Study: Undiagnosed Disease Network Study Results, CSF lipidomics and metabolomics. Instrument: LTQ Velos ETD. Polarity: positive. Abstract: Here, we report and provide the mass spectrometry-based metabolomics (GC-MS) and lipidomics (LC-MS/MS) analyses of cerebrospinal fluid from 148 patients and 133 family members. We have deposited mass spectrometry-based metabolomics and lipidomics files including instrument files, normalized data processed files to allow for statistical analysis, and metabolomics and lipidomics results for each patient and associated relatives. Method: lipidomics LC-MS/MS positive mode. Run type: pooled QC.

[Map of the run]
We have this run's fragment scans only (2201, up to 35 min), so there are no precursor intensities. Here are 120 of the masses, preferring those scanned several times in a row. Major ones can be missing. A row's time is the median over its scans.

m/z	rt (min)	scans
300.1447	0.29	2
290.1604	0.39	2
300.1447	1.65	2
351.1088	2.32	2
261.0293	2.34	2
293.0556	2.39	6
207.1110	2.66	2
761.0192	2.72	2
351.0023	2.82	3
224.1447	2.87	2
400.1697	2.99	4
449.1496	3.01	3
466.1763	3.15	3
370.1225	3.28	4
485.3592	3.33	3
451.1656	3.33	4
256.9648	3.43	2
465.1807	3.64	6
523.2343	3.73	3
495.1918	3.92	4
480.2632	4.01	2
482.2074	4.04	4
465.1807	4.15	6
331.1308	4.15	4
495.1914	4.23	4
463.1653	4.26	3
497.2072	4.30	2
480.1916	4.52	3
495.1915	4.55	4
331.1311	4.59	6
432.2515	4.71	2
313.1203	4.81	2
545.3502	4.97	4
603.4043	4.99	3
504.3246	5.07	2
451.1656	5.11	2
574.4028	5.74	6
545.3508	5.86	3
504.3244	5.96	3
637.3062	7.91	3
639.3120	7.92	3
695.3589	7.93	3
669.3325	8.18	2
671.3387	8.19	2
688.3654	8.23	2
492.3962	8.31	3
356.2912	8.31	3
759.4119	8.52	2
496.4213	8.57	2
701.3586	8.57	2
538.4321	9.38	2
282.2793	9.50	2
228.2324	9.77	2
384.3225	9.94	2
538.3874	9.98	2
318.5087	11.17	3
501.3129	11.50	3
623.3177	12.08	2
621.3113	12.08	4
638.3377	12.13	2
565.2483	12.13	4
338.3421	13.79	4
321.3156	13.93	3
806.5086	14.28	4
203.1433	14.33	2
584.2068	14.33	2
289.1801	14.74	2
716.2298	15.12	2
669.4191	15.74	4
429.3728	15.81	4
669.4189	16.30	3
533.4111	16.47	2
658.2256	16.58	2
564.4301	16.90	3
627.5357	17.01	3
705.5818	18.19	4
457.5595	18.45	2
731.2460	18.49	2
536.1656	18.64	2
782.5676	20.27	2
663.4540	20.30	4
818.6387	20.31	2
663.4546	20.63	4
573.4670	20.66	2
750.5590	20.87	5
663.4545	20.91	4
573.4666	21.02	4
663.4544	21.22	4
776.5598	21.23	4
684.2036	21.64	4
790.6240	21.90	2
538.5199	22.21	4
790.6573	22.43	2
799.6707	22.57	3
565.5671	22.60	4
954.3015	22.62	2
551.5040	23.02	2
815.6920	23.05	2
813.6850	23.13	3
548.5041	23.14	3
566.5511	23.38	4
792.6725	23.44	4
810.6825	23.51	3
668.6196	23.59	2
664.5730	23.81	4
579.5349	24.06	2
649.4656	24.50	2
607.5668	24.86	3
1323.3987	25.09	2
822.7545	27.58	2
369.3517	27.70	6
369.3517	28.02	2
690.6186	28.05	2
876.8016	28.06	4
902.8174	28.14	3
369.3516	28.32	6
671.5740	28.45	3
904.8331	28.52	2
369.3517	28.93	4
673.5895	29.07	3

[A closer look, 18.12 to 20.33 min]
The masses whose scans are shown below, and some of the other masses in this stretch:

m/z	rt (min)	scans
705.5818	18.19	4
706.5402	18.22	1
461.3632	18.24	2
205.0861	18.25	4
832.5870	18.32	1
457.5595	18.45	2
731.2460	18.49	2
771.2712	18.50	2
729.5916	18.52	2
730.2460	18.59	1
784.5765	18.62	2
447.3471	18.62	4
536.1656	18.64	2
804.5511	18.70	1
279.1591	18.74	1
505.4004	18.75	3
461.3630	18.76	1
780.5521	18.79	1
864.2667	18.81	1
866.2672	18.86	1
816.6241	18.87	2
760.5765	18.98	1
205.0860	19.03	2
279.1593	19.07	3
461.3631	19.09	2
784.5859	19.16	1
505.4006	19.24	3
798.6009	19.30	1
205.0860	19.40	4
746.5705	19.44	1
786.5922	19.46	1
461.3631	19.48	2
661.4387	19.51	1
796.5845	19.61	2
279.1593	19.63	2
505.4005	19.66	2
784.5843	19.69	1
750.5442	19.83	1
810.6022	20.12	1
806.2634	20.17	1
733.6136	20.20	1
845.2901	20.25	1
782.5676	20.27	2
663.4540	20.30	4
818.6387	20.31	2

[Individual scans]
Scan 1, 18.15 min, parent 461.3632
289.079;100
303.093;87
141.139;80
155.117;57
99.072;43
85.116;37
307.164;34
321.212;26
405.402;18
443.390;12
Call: Best ion formula, uncertain: C29H49O4+. A better scan would help confirm this. Some main peaks are unassigned, so the spectrum may be mixed.

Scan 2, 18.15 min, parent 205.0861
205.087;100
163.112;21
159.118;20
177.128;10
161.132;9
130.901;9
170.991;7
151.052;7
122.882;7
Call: Best ion formula, uncertain: C12H13O3+. A better scan would help confirm this.

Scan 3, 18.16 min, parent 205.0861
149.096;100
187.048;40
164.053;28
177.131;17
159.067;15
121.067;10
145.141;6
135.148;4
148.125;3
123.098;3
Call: Best ion formula, uncertain: C12H13O3+.

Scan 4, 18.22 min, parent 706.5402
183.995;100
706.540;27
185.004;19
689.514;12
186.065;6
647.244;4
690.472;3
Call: Best ion formula, uncertain: C38H77NO8P+. This ion alone may not settle the call.

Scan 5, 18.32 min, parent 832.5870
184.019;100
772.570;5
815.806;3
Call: Best ion formula, uncertain: C48H83NO8P+. A better scan would help confirm this. Some main peaks are unassigned, so the spectrum may be mixed.

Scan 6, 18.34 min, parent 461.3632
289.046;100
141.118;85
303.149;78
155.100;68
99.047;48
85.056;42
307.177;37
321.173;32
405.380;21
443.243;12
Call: Composition C29H49O4+; not identified further. A better scan would help confirm this. Some main peaks are unassigned, so the spectrum may be mixed.

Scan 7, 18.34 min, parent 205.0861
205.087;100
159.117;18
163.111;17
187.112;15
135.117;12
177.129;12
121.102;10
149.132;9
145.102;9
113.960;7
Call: Best ion formula, uncertain: C12H13O3+. A better scan would help confirm this.

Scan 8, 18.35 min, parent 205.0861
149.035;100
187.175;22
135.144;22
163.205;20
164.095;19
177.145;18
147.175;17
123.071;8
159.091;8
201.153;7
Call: Best ion formula, uncertain: C12H13O3+. A better scan would help confirm this. Some main peaks are unassigned, so the spectrum may be mixed.

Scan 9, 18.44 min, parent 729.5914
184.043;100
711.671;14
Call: Best ion formula, uncertain: C41H82N2O6P+. A better scan would help confirm this.

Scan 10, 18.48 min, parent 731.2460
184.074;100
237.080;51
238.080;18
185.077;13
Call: Candidate ion formulas, none certain: C38H39N2O13+, score 0.08. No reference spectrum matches.

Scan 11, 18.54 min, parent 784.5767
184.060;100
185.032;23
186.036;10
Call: Best ion formula, uncertain: C44H81NO8P+. The selected precursor is its M+2 isotope peak. Confidence 0.62.

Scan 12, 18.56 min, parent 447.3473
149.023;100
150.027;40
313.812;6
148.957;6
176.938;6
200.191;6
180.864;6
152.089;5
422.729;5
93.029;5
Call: [M+H]+ of C28H46O4; a weak lead is Didecyl phthalate, CCCCCCCCCCOC(=O)c1ccccc1C(=O)OCCCCCCCCCC or something close to it. Confidence 0.69. Likely class: Benzene and substituted derivatives.
Structure candidates for C28H46O4 [M+H]+, most likely first: Didecyl phthalate, CCCCCCCCCCOC(=O)c1ccccc1C(=O)OCCCCCCCCCC: 0.36 | bis(2-propylheptyl) benzene-1,2-dicarboxylate, CCCCCC(CCC)COC(=O)c1ccccc1C(=O)OCC(CCC)CCCCC: 0.10 | not listed: 0.54
Annotated peaks: 149.023 C8H5O3+

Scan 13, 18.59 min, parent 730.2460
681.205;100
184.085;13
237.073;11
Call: Candidate ion formulas, none certain: C34H40N3O15+, score 0.15. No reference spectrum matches.

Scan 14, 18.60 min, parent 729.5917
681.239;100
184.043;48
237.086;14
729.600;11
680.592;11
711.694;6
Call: Best ion formula, uncertain: C41H82N2O6P+. A better scan would help confirm this.

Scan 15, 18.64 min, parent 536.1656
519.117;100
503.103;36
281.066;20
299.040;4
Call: Reads as siloxane background ion. A better scan would help confirm this. Confidence 0.93.

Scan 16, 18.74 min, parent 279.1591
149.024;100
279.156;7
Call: Likely formula C16H22O4 ([M+H]+, ion C16H23O4+). Confidence 0.84. Likely class: Benzene and substituted derivatives.
Annotated peaks: 149.024 C8H5O3+ loss of C8H18O | 279.156 C16H23O4+ (precursor)

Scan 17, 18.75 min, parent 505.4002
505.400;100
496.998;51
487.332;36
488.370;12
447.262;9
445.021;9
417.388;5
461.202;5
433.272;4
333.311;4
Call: Best ion formula, uncertain: C30H53N2O4+. A better scan would help confirm this.

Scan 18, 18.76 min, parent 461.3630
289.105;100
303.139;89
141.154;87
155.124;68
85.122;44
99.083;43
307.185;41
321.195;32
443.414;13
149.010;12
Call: Composition C29H49O4+; not identified further. A better scan would help confirm this. Some main peaks are unassigned, so the spectrum may be mixed.

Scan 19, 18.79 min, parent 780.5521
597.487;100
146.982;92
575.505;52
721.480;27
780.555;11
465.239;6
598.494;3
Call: Likely formula C42H80NO8P ([M+Na]+, ion C42H80NNaO8P+). Confidence 0.83. Likely class: Glycerophospholipids.
Annotated peaks: 146.982 C2H5NaO4P+ | 465.239 C23H39NaO6P+ | 575.505 C37H67O4+ | 721.480 C39H71NaO8P+ loss of C3H9N | 780.555 C42H80NNaO8P+ (precursor)

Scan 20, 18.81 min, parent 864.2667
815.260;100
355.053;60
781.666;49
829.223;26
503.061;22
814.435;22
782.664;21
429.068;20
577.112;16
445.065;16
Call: Reads as siloxane background ion. A better scan would help confirm this. Confidence 0.93.

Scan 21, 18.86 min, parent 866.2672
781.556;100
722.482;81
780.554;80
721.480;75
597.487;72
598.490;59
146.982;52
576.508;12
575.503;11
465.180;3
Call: Reads as siloxane background ion. A better scan would help confirm this. Confidence 0.93.

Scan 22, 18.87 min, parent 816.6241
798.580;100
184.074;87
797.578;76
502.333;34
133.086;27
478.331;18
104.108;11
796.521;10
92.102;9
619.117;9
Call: Small ions: 133.086 C6H13O3+, 104.108 C5H14NO+. Often a marker: 133.086 (polyethylene glycol unit); isomers are possible. Formula: undetermined. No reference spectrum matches.

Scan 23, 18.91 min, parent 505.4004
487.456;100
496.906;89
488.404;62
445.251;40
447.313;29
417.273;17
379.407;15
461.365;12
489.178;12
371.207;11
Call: Best ion formula, uncertain: C30H53N2O4+. A better scan would help confirm this.

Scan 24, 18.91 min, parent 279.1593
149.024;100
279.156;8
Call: Likely formula C16H22O4 ([M+H]+, ion C16H23O4+). Confidence 0.75. Likely class: Benzene and substituted derivatives.
Annotated peaks: 149.024 C8H5O3+ loss of C8H18O | 279.156 C16H23O4+ (precursor)

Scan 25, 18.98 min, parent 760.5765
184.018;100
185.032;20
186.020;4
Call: Best ion formula, uncertain: C42H81NO8P+. The selected precursor is its M+2 isotope peak.

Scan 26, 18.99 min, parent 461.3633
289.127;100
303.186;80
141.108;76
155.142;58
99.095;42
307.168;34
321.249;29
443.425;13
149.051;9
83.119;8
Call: Composition C29H49O4+; not identified further. A better scan would help confirm this. Some main peaks are unassigned, so the spectrum may be mixed.

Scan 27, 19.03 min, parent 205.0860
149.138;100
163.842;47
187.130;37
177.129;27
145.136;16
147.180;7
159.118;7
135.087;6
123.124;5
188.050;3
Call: Best ion formula, uncertain: C12H13O3+. Some main peaks are unassigned, so the spectrum may be mixed.

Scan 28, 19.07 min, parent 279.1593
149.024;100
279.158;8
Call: Likely formula C16H22O4 ([M+H]+, ion C16H23O4+). Confidence 0.89. Likely class: Benzene and substituted derivatives. A better scan would help confirm this.
Structure candidates for C16H22O4 [M+H]+, most likely first: Dibutyl phthalate, CCCCOC(=O)c1ccccc1C(=O)OCCCC: 0.31 | Diisobutyl phthalate, CC(C)COC(=O)c1ccccc1C(=O)OCC(C)C: 0.06 | Octyl hydrogen phthalate, CCCCCCCCOC(=O)c1ccccc1C(=O)O: 0.06 | not listed: 0.57
Annotated peaks: 149.024 C8H5O3+ loss of C8H18O | 279.158 C16H23O4+ (precursor)

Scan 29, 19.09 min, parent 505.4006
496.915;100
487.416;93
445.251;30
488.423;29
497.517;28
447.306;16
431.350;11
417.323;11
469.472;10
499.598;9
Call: Best ion formula, uncertain: C30H53N2O4+. A better scan would help confirm this.

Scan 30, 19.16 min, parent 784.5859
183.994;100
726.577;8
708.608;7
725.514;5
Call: Tentatively the lipid PC O-36:4;O (C44H82NO8P, [M+H]+). This ion alone may not settle the call. Confidence 0.55.
Annotated peaks: 725.514 C41H74O8P+ loss of C3H9N

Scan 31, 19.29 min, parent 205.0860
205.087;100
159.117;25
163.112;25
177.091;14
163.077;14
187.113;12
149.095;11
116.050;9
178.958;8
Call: Best ion formula, uncertain: C12H13O3+. A better scan would help confirm this.

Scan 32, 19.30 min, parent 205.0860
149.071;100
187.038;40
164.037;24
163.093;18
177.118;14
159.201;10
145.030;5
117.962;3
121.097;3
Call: Composition C12H13O3+; not identified further. A better scan would help confirm this. Some main peaks are unassigned, so the spectrum may be mixed.

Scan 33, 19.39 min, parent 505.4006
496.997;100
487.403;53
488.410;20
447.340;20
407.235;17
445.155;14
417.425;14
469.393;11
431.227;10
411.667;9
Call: Best ion formula, uncertain: C30H53N2O4+. A better scan would help confirm this.

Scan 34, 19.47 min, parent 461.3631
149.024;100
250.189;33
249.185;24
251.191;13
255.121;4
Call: Likely formula C29H48O4 ([M+H]+, ion C29H49O4+). Confidence 0.83. Likely class: Benzene and substituted derivatives.
Annotated peaks: 149.024 C8H5O3+ | 249.185 C16H25O2+

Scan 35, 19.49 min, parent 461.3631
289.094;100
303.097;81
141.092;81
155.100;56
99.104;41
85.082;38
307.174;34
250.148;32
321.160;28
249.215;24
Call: Best ion formula, uncertain: C29H49O4+. A better scan would help confirm this. Some main peaks are unassigned, so the spectrum may be mixed.

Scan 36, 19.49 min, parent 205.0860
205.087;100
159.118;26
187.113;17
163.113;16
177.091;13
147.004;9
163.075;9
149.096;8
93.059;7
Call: Best ion formula, uncertain: C12H13O3+. A better scan would help confirm this.

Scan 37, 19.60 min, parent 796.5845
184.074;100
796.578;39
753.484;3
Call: Composition C45H83NO8P+; not identified further. Confidence 0.95. Likely class: Glycerophospholipids.
Annotated peaks: 184.074 C5H15NO4P+ | 796.578 C45H83NO8P+ (precursor)

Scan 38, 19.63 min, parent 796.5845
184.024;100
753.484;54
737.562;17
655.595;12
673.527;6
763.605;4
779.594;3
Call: Likely formula C45H82NO8P ([M+H]+, ion C45H83NO8P+). Confidence 0.82. Likely class: Glycerophospholipids.
Annotated peaks: 184.024 C7H6NO5+

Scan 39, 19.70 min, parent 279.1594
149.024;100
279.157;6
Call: Likely formula C16H22O4 ([M+H]+, ion C16H23O4+). Confidence 0.87. Likely class: Benzene and substituted derivatives.
Structure candidates for C16H22O4 [M+H]+, most likely first: Dibutyl phthalate, CCCCOC(=O)c1ccccc1C(=O)OCCCC: 0.34 | Diisobutyl phthalate, CC(C)COC(=O)c1ccccc1C(=O)OCC(C)C: 0.07 | Octyl hydrogen phthalate, CCCCCCCCOC(=O)c1ccccc1C(=O)O: 0.07 | not listed: 0.52
Annotated peaks: 149.024 C8H5O3+ loss of C8H18O | 279.157 C16H23O4+ (precursor)

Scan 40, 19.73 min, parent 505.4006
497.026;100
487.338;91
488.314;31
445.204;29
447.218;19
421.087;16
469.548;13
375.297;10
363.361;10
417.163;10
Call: Best ion formula, uncertain: C30H53N2O4+. A better scan would help confirm this.

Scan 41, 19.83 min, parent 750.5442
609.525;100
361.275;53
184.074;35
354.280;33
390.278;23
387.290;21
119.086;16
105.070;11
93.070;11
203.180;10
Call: Composition C43H77NO7P+; not identified further. Confidence 0.99. Likely class: Glycerophospholipids.
Annotated peaks: 93.070 C7H9+ | 105.070 C8H9+ | 119.086 C9H11+ | 184.074 C5H15NO4P+ | 203.180 C15H23+ | 354.280 C24H36NO+ | 361.275 C23H37O3+ | 387.290 C25H39O3+ | 390.278 C20H41NO4P+ | 609.525 C41H69O3+ loss of C2H8NO4P

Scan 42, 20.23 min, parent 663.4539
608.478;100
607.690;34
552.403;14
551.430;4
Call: Composition C42H64O4P+; not identified further. A better scan would help confirm this.

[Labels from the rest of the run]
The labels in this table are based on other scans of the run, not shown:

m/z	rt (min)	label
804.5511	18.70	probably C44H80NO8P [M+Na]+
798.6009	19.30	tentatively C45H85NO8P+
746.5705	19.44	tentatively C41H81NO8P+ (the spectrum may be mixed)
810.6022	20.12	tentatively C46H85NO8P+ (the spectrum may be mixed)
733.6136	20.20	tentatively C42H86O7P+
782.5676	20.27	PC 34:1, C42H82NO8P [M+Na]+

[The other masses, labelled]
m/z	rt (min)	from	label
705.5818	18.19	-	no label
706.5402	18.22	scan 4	tentatively C38H77NO8P+
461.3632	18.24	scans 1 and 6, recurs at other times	tentatively C29H49O4+ (the spectrum may be mixed) (perhaps background, or a peak's tail)
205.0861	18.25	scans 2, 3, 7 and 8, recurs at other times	tentatively C12H13O3+ (perhaps background, or a peak's tail)
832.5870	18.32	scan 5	tentatively C48H83NO8P+ (the spectrum may be mixed)
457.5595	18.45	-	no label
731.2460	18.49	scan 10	no label
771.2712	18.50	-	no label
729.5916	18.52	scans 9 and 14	tentatively C41H82N2O6P+
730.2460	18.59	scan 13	no label
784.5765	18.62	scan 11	perhaps an isotope peak of C44H81NO8P+
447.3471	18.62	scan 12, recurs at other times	tentatively Didecyl phthalate or an isomer, C28H46O4 [M+H]+, usually a lab contaminant (perhaps background, or a peak's tail)
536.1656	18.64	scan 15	probably a siloxane background ion
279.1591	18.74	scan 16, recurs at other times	probably C16H22O4 [M+H]+ (perhaps background, or a peak's tail)
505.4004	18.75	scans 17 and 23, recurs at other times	tentatively C30H53N2O4+ (perhaps background, or a peak's tail)
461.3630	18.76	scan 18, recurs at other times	probably C29H49O4+ (the spectrum may be mixed) (perhaps background, or a peak's tail)
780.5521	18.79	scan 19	probably C42H80NO8P [M+Na]+
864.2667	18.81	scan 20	probably a siloxane background ion
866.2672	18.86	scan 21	probably a siloxane background ion
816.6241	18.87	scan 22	no label
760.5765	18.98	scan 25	perhaps an isotope peak of C42H81NO8P+
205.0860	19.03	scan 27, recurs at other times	tentatively C12H13O3+ (the spectrum may be mixed) (perhaps background, or a peak's tail)
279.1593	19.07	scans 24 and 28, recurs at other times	probably C16H22O4 [M+H]+ (perhaps background, or a peak's tail)
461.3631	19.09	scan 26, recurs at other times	probably C29H49O4+ (the spectrum may be mixed) (perhaps background, or a peak's tail)
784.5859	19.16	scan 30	tentatively PC O-36:4;O, C44H82NO8P [M+H]+
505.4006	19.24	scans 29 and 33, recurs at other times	tentatively C30H53N2O4+ (perhaps background, or a peak's tail)
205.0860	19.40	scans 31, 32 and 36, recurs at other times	tentatively C12H13O3+ (perhaps background, or a peak's tail)
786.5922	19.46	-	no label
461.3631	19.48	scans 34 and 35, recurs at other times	probably C29H48O4 [M+H]+ (perhaps background, or a peak's tail)
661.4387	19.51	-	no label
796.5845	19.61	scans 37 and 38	probably C45H82NO8P [M+H]+
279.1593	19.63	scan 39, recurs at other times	probably C16H22O4 [M+H]+ (perhaps background, or a peak's tail)
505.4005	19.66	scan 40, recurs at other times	tentatively C30H53N2O4+ (perhaps background, or a peak's tail)
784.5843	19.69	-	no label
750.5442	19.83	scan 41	C43H77NO7P+
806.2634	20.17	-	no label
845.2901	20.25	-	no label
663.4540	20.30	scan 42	probably C42H64O4P+
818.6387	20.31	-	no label